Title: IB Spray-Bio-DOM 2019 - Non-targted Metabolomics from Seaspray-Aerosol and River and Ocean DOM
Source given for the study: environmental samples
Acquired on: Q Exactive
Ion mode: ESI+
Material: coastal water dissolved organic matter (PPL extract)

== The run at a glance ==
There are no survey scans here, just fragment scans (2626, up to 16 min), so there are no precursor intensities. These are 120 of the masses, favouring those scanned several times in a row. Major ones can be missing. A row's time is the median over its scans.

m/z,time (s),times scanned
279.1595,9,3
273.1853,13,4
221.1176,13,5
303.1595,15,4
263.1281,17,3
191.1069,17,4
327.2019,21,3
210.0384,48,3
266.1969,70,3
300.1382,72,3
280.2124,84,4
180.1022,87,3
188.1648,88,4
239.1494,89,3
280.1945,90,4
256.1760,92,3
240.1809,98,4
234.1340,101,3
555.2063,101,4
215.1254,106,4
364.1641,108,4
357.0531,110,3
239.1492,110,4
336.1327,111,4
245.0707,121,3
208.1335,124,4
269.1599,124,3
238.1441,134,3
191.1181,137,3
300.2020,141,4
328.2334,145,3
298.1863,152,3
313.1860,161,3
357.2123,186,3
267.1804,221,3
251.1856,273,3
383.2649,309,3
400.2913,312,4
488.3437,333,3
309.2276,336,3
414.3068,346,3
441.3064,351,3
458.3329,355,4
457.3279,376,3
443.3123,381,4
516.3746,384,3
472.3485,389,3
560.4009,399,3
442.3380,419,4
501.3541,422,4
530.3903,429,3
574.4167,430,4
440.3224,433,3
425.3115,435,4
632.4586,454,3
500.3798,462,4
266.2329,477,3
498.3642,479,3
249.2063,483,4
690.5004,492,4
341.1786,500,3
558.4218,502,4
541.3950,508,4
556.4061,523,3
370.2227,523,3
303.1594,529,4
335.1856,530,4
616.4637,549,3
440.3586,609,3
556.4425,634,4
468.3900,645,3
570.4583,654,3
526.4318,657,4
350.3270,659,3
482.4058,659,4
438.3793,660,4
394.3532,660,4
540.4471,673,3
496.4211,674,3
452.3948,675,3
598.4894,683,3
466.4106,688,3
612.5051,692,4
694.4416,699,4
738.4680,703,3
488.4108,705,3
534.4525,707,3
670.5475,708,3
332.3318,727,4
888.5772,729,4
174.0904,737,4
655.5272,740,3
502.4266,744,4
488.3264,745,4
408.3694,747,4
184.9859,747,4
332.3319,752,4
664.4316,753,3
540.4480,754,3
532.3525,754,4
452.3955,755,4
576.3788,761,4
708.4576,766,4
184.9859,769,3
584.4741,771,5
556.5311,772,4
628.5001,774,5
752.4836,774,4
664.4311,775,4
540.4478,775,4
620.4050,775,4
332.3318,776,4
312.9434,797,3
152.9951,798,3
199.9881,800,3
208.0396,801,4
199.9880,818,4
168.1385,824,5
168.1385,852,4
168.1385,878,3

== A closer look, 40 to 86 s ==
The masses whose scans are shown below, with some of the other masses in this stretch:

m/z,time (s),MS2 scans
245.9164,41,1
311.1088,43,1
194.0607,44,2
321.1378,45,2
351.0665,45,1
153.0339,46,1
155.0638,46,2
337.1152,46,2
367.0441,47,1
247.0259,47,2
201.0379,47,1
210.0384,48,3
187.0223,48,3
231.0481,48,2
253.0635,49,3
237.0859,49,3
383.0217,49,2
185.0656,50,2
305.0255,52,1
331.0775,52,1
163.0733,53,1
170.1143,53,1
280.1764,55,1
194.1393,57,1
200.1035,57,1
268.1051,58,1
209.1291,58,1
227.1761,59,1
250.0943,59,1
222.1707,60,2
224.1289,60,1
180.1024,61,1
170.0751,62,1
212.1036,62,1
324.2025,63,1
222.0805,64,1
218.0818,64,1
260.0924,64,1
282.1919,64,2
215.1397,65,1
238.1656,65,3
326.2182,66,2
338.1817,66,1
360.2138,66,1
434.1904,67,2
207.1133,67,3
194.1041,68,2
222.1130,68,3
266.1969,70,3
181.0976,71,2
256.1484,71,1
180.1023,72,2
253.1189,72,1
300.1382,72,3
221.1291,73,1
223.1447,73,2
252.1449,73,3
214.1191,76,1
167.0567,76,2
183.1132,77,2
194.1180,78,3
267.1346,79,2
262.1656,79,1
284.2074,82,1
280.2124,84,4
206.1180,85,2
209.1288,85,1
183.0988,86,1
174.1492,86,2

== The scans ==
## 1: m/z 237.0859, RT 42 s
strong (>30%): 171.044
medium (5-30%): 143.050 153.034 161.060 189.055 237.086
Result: Likely calcium adduct ion: CaC11H19NS+.

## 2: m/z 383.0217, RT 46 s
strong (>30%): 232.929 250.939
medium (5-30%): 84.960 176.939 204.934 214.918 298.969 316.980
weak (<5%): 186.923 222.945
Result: Likely inorganic or metal-containing ion.

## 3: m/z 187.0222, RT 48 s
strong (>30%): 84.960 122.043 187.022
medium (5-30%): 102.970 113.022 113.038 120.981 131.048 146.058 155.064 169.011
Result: Precursor loses H2O to 169.011, C2H2O3 to 113.022. Formula: undetermined. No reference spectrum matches.

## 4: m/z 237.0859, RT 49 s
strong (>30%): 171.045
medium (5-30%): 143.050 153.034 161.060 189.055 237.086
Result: Likely calcium adduct ion: CaC11H19NS+.

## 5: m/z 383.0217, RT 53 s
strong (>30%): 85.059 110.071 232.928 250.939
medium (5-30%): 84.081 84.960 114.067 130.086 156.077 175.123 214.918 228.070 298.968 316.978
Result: Likely inorganic or metal-containing ion. This scan alone may not settle the call.

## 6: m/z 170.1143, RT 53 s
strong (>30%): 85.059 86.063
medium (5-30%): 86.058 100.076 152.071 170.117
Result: Formula: undetermined. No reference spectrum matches.

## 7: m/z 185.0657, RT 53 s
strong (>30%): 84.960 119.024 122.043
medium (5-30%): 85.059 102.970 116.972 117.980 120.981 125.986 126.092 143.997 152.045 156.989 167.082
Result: Formula: undetermined. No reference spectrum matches.

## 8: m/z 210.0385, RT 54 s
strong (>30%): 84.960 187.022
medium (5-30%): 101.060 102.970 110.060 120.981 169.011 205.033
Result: By mass alone: 110.060 C6H8NO+, 101.060 C5H9O2+. Formula: undetermined. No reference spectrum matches.

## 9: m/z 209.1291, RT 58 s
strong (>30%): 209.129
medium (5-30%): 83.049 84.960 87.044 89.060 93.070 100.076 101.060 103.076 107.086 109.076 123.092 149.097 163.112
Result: Best ion formula, uncertain: C11H17N2O2+. Another ion of the same compound would help confirm this.
Fragment ions:
- m/z 83.049 C5H7O+
- m/z 87.044 C4H7O2+
- m/z 93.070 C7H9+
- m/z 100.076 C5H10NO+
- m/z 101.060 C5H9O2+
- m/z 103.076 C5H11O2+
- m/z 107.086 C8H11+
- m/z 109.076 C6H9N2+
- m/z 123.092 C7H11N2+ (C4H6O2 lost)
- m/z 149.097 C10H13O+ (CH4N2O lost)
- m/z 209.129 C11H17N2O2+ (precursor)

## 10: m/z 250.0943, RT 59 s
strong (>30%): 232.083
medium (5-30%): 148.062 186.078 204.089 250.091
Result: C10H12N5O3+; most likely C10H11N5O3 as [M+H]+. No structure assigned.
Fragment ions:
- m/z 148.062 C6H6N5+
- m/z 186.078 C9H8N5+ (CH2O2 + H2O lost)
- m/z 204.089 C9H10N5O+ (CH2O2 lost)
- m/z 232.083 C10H10N5O2+ (H2O lost)
- m/z 250.091 C10H12N5O3+ (precursor)
Chance of each structure for C10H11N5O3 [M+H]+:
- O=C(O)C(=CCNc1ncnc2nc[nH]c12)CO (in silico): 8%
- 8,5'-Cyclo-2'-deoxyadenosine, Nc1ncnc2c1nc1n2C2CC(O)C(O2)C1O: 6%
- other: 86%

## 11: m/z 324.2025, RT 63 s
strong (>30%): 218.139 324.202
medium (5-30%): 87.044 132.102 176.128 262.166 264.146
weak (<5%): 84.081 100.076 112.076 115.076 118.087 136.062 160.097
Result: Tentative formulas, best first: C14H30NO7+, score 0.88. Under C14H30NO7+: fragments: 262.166 C12H24NO5+, 218.139 C10H20NO4+, 176.128 C8H18NO3+, 160.097 C7H14NO3+, 132.102 C6H14NO2+, 118.087 C5H12NO2+, 115.076 C6H11O2+, 112.076 C6H10NO+, 100.076 C5H10NO+, 87.044 C4H7O2+, 84.081 C5H10N+. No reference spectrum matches.

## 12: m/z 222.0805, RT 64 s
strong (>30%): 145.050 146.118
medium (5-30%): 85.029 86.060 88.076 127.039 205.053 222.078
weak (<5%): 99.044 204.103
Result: Best ion formula, uncertain: C8H16NO4S+. This spectrum alone may not be enough to confirm it.
Fragment ions:
- m/z 85.029 C4H5O2+
- m/z 99.044 C5H7O2+
- m/z 127.039 C6H7O3+
- m/z 145.050 C6H9O4+ (C2H7NS lost)
- m/z 205.053 C8H13O4S+ (NH3 lost)
- m/z 222.078 C8H16NO4S+ (precursor)

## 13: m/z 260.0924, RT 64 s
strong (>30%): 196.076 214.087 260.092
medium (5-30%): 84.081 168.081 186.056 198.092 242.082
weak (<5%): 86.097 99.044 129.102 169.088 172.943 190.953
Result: C14H14NO4+; most likely C14H13NO4 as [M+H]+. No structure assigned.
Fragment ions:
- m/z 99.044 C5H7O2+
- m/z 168.081 C12H10N+ (C2H4O4 lost)
- m/z 169.088 C12H11N+•
- m/z 186.056 C11H8NO2+ (C3H6O2 lost)
- m/z 196.076 C13H10NO+ (CH2O2 + H2O lost)
- m/z 198.092 C13H12NO+ (CH2O3 lost)
- m/z 214.087 C13H12NO2+ (CH2O2 lost)
- m/z 242.082 C14H12NO3+ (H2O lost)
- m/z 260.092 C14H14NO4+ (precursor)

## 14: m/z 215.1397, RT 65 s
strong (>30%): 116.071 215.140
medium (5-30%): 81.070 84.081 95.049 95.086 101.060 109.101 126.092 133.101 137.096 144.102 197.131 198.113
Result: C10H19N2O3+; most likely C10H18N2O3 as [M+H]+. No structure assigned. Class: Carboxylic acids and derivatives.
Fragment ions:
- m/z 81.070 C6H9+
- m/z 84.081 C5H10N+
- m/z 95.049 C6H7O+
- m/z 95.086 C7H11+
- m/z 101.060 C5H9O2+
- m/z 109.101 C8H13+
- m/z 116.071 C5H10NO2+ (C5H9NO lost)
- m/z 126.092 C7H12NO+ (C3H7NO2 lost)
- m/z 137.096 C9H13O+ (CH6N2O2 lost)
- m/z 144.102 C7H14NO2+ (C3H5NO lost)
- m/z 198.113 C10H16NO3+ (NH3 lost)
- m/z 215.140 C10H19N2O3+ (precursor)

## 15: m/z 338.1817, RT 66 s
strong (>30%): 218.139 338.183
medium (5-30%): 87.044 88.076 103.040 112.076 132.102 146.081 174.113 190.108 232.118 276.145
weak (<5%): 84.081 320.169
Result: Best ion formula, uncertain: C14H28NO8+.
Fragment ions:
- m/z 84.081 C5H10N+
- m/z 87.044 C4H7O2+
- m/z 88.076 C4H10NO+
- m/z 103.040 C4H7O3+
- m/z 112.076 C6H10NO+
- m/z 132.102 C6H14NO2+
- m/z 146.081 C6H12NO3+
- m/z 174.113 C8H16NO3+
- m/z 190.108 C8H16NO4+
- m/z 218.139 C10H20NO4+
- m/z 232.118 C10H18NO5+
- m/z 276.145 C12H22NO6+ (C2H6O2 lost)
- m/z 338.183 C14H28NO8+ (precursor)

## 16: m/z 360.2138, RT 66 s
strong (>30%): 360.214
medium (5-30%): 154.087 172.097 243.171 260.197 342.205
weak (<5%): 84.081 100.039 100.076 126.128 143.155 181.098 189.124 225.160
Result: The ion is C16H30N3O6+. Class: Carboxylic acids and derivatives.
Fragment ions:
- m/z 84.081 C5H10N+
- m/z 100.039 C4H6NO2+
- m/z 100.076 C5H10NO+
- m/z 126.128 C8H16N+
- m/z 143.155 C8H19N2+
- m/z 154.087 C8H12NO2+
- m/z 172.097 C8H14NO3+
- m/z 181.098 C9H13N2O2+
- m/z 189.124 C8H17N2O3+
- m/z 225.160 C12H21N2O2+
- m/z 243.171 C12H23N2O3+
- m/z 260.197 C12H26N3O3+
- m/z 360.214 C16H30N3O6+ (precursor)

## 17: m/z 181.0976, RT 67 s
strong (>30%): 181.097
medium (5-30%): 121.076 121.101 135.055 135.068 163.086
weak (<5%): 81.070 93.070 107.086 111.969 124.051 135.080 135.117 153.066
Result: The ion is C9H13N2O2+.
Fragment ions:
- m/z 81.070 C6H9+
- m/z 93.070 C7H9+ (C2H4N2O2 lost)
- m/z 107.086 C8H11+ (CH2N2O2 lost)
- m/z 121.076 C7H9N2+ (C2H4O2 lost)
- m/z 135.055 C7H7N2O+ (C2H6O lost)
- m/z 135.068 C8H9NO+•
- m/z 153.066 C7H9N2O2+ (C2H4 lost)
- m/z 163.086 C9H11N2O+ (H2O lost)
- m/z 181.097 C9H13N2O2+ (precursor)

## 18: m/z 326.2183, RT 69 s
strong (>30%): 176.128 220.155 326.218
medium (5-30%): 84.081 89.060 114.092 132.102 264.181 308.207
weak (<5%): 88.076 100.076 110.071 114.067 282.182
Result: C14H32NO7+; most likely C14H31NO7 as [M+H]+. No structure assigned.
Fragment ions:
- m/z 84.081 C5H10N+
- m/z 88.076 C4H10NO+
- m/z 89.060 C4H9O2+
- m/z 100.076 C5H10NO+
- m/z 114.092 C6H12NO+
- m/z 132.102 C6H14NO2+
- m/z 176.128 C8H18NO3+
- m/z 220.155 C10H22NO4+
- m/z 264.181 C12H26NO5+ (C2H6O2 lost)
- m/z 308.207 C14H30NO6+ (H2O lost)
- m/z 326.218 C14H32NO7+ (precursor)
Chance of each structure for C14H31NO7 [M+H]+:
- OCCOCCOCCN(CCOCCO)CCOCCO: 12%
- 2-[bis[2-[2-(2-hydroxyethoxy)ethoxy]ethyl]amino]ethanol, OCCOCCOCCN(CCO)CCOCCOCCO: 9%
- other: 79%

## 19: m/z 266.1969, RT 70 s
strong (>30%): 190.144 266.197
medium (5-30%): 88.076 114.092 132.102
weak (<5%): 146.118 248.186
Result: Best ion formula, uncertain: C12H28NO5+.
Fragment ions:
- m/z 88.076 C4H10NO+
- m/z 114.092 C6H12NO+
- m/z 132.102 C6H14NO2+
- m/z 146.118 C7H16NO2+
- m/z 190.144 C9H20NO3+ (C3H8O2 lost)
- m/z 248.186 C12H26NO4+ (H2O lost)
- m/z 266.197 C12H28NO5+ (precursor)

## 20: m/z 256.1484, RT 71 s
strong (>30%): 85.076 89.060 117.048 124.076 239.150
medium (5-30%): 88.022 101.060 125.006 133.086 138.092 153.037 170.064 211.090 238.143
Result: Precursor loses C2H7N to 211.090. By mass alone: 138.092 C8H12NO+, 124.076 C7H10NO+, 85.076 C4H9N2+. Formula: undetermined. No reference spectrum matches.

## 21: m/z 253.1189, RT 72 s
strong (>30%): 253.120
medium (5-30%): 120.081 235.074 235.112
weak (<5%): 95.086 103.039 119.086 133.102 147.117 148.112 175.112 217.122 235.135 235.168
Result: By mass alone: 148.112 C10H14N+, 147.117 C11H15+, 133.102 C10H13+, 120.081 C8H10N+, 119.086 C9H11+, 103.039 C4H7O3+, 95.086 C7H11+. Formula: undetermined. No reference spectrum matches.

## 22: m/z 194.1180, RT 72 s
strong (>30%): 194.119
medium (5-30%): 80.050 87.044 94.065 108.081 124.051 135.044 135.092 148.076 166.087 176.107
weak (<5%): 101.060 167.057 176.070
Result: The ion is C11H16NO2+. Possibly formed in the source.
Fragment ions:
- m/z 80.050 C5H6N+
- m/z 87.044 C4H7O2+
- m/z 94.065 C6H8N+
- m/z 101.060 C5H9O2+ (C6H7N lost)
- m/z 108.081 C7H10N+ (C4H6O2 lost)
- m/z 135.044 C8H7O2+ (C3H9N lost)
- m/z 148.076 C9H10NO+ (C2H6O lost)
- m/z 166.087 C9H12NO2+ (C2H4 lost)
- m/z 176.107 C11H14NO+ (H2O lost)
- m/z 194.119 C11H16NO2+ (precursor)

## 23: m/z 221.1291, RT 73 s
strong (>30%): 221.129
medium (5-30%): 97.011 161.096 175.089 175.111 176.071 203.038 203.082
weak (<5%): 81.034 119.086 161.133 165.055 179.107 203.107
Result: Precursor loses C2H7N to 176.071. By mass alone: 119.086 C9H11+, 81.034 C5H5O+. Formula: undetermined. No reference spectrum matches.

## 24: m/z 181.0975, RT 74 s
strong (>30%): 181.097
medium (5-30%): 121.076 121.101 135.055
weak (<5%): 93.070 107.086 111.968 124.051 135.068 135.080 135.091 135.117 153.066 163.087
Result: The ion is C9H13N2O2+.
Fragment ions:
- m/z 93.070 C7H9+ (C2H4N2O2 lost)
- m/z 107.086 C8H11+ (CH2N2O2 lost)
- m/z 121.076 C7H9N2+ (C2H4O2 lost)
- m/z 135.055 C7H7N2O+ (C2H6O lost)
- m/z 135.068 C8H9NO+•
- m/z 135.091 C8H11N2+ (CH2O2 lost)
- m/z 153.066 C7H9N2O2+ (C2H4 lost)
- m/z 163.087 C9H11N2O+ (H2O lost)
- m/z 181.097 C9H13N2O2+ (precursor)

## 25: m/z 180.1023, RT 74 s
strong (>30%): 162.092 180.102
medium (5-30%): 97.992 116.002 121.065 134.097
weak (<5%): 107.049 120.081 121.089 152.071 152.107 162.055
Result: C10H14NO2+; most likely C10H13NO2 as [M+H]+. No structure assigned.
Fragment ions:
- m/z 107.049 C7H7O+ (C3H7NO lost)
- m/z 120.081 C8H10N+ (C2H4O2 lost)
- m/z 121.065 C8H9O+ (C2H5NO lost)
- m/z 134.097 C9H12N+ (CH2O2 lost)
- m/z 152.071 C8H10NO2+ (C2H4 lost)
- m/z 152.107 C9H14NO+ (CO lost)
- m/z 162.092 C10H12NO+ (H2O lost)
- m/z 180.102 C10H14NO2+ (precursor)
Chance of each structure for C10H13NO2 [M+H]+:
- fusaric acid, CCCCc1ccc(C(=O)O)nc1: 20%
- 3-(5-ethyl-2-pyridinyl)propanoic acid, CCc1ccc(CCC(=O)O)nc1: 4%
- other: 76%

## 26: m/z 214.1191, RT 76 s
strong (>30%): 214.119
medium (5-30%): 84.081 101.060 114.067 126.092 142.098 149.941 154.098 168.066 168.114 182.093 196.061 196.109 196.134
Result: C9H16N3O3+; most likely C9H15N3O3 as [M+H]+. No structure assigned.
Fragment ions:
- m/z 84.081 C5H10N+
- m/z 101.060 C5H9O2+
- m/z 114.067 C4H8N3O+
- m/z 126.092 C7H12NO+ (C2H4N2O2 lost)
- m/z 142.098 C6H12N3O+ (C3H4O2 lost)
- m/z 154.098 C7H12N3O+ (C2H4O2 lost)
- m/z 168.066 C8H10NO3+ (CH6N2 lost)
- m/z 168.114 C8H14N3O+ (CH2O2 lost)
- m/z 182.093 C8H12N3O2+ (CH4O lost)
- m/z 196.109 C9H14N3O2+ (H2O lost)
- m/z 214.119 C9H16N3O3+ (precursor)

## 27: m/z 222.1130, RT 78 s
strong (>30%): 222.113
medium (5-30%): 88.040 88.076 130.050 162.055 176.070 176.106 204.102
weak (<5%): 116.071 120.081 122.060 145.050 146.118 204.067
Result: The ion is C12H16NO3+.
Fragment ions:
- m/z 88.040 C3H6NO2+
- m/z 88.076 C4H10NO+
- m/z 116.071 C5H10NO2+
- m/z 120.081 C8H10N+
- m/z 122.060 C7H8NO+
- m/z 130.050 C5H8NO3+ (C7H8 lost)
- m/z 162.055 C9H8NO2+ (C3H8O lost)
- m/z 204.102 C12H14NO2+ (H2O lost)
- m/z 222.113 C12H16NO3+ (precursor)

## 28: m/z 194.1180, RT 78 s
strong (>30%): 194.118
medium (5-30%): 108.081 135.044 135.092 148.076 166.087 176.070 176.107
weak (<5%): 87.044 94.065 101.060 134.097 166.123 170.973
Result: The ion is C11H16NO2+. Possibly formed in the source.
Fragment ions:
- m/z 87.044 C4H7O2+
- m/z 94.065 C6H8N+
- m/z 101.060 C5H9O2+ (C6H7N lost)
- m/z 108.081 C7H10N+ (C4H6O2 lost)
- m/z 134.097 C9H12N+ (C2H4O2 lost)
- m/z 135.044 C8H7O2+ (C3H9N lost)
- m/z 148.076 C9H10NO+ (C2H6O lost)
- m/z 166.087 C9H12NO2+ (C2H4 lost)
- m/z 166.123 C10H16NO+ (CO lost)
- m/z 176.107 C11H14NO+ (H2O lost)
- m/z 194.118 C11H16NO2+ (precursor)

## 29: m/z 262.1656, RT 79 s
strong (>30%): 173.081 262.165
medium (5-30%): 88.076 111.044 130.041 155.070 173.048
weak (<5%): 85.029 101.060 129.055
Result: Best ion formula, uncertain: C12H24NO5+. This scan alone may not settle the call.
Fragment ions:
- m/z 85.029 C4H5O2+
- m/z 88.076 C4H10NO+
- m/z 101.060 C5H9O2+
- m/z 111.044 C6H7O2+
- m/z 129.055 C6H9O3+
- m/z 130.041 C9H6O+•
- m/z 173.081 C8H13O4+ (C4H11NO lost)
- m/z 262.165 C12H24NO5+ (precursor)

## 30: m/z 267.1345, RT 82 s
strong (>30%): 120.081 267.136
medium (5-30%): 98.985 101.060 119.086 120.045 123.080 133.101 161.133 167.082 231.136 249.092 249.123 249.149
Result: Best ion formula, uncertain: C13H19N2O4+. This scan alone may not settle the call.
Fragment ions:
- m/z 101.060 C5H9O2+
- m/z 119.086 C9H11+
- m/z 120.045 C7H6NO+
- m/z 120.081 C8H10N+
- m/z 123.080 C8H11O+
- m/z 133.101 C10H13+
- m/z 161.133 C12H17+
- m/z 167.082 C8H11N2O2+
- m/z 249.123 C13H17N2O3+ (H2O lost)
- m/z 267.136 C13H19N2O4+ (precursor)

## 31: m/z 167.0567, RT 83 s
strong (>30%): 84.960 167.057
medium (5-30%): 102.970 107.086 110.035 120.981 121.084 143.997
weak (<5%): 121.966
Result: Best ion formula, uncertain: C6H7N4O2+. Much of the strong signal is not assigned to this ion.

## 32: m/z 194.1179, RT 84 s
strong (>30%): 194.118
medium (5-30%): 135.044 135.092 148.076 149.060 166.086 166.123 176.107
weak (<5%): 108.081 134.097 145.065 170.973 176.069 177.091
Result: C11H16NO2+; most likely C11H15NO2 as [M+H]+. No structure assigned.
Fragment ions:
- m/z 108.081 C7H10N+ (C4H6O2 lost)
- m/z 134.097 C9H12N+ (C2H4O2 lost)
- m/z 135.044 C8H7O2+ (C3H9N lost)
- m/z 145.065 C10H9O+
- m/z 148.076 C9H10NO+ (C2H6O lost)
- m/z 149.060 C9H9O2+ (C2H7N lost)
- m/z 166.086 C9H12NO2+ (C2H4 lost)
- m/z 166.123 C10H16NO+ (CO lost)
- m/z 176.107 C11H14NO+ (H2O lost)
- m/z 177.091 C11H13O2+ (NH3 lost)
- m/z 194.118 C11H16NO2+ (precursor)
Chance of each structure for C11H15NO2 [M+H]+:
- 4-(Butylamino)benzoic acid, CCCCNc1ccc(C(=O)O)cc1: 26%
- other: 74%

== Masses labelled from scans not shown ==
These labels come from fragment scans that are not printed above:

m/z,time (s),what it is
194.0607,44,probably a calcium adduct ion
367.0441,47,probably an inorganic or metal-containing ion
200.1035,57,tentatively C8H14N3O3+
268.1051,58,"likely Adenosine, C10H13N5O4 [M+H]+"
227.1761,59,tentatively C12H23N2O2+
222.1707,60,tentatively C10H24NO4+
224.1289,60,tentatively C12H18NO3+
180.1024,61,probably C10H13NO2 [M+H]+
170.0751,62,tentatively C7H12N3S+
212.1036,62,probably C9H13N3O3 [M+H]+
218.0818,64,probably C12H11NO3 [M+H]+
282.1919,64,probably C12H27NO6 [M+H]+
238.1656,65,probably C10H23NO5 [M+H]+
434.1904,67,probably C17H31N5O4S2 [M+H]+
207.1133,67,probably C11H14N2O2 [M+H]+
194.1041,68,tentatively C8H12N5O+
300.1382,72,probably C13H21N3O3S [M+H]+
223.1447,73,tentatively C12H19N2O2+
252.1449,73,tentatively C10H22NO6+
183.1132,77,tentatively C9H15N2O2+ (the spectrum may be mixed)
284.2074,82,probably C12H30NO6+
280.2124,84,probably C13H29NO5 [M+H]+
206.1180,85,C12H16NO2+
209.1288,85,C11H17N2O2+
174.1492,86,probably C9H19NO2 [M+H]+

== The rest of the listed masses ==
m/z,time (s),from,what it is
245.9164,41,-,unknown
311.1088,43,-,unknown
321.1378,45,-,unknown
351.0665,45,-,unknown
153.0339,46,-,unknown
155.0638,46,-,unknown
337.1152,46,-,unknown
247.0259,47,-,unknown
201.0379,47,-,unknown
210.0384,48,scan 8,unknown
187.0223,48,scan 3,unknown
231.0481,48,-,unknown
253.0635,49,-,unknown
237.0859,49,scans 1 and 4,probably a calcium adduct ion
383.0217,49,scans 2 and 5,probably an inorganic or metal-containing ion
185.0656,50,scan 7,unknown
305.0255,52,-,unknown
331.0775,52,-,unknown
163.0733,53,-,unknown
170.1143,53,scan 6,unknown
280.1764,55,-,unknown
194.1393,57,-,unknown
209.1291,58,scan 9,tentatively C11H17N2O2+
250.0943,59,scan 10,probably C10H11N5O3 [M+H]+
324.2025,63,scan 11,unknown
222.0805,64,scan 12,tentatively C8H16NO4S+
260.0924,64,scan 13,probably C14H13NO4 [M+H]+
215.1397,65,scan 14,probably C10H18N2O3 [M+H]+
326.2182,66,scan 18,probably C14H31NO7 [M+H]+
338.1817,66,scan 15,tentatively C14H28NO8+
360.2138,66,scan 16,C16H30N3O6+
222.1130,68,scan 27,C12H16NO3+
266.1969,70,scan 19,tentatively C12H28NO5+
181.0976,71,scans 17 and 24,C9H13N2O2+
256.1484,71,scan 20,unknown
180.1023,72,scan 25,probably C10H13NO2 [M+H]+
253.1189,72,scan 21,unknown
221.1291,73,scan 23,unknown
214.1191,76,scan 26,probably C9H15N3O3 [M+H]+
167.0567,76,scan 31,tentatively C6H7N4O2+ (the spectrum may be mixed)
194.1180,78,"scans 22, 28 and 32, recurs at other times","probably C11H15NO2 [M+H]+ (perhaps background, or a peak's tail)"
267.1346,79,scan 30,tentatively C13H19N2O4+
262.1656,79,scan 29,tentatively C12H24NO5+
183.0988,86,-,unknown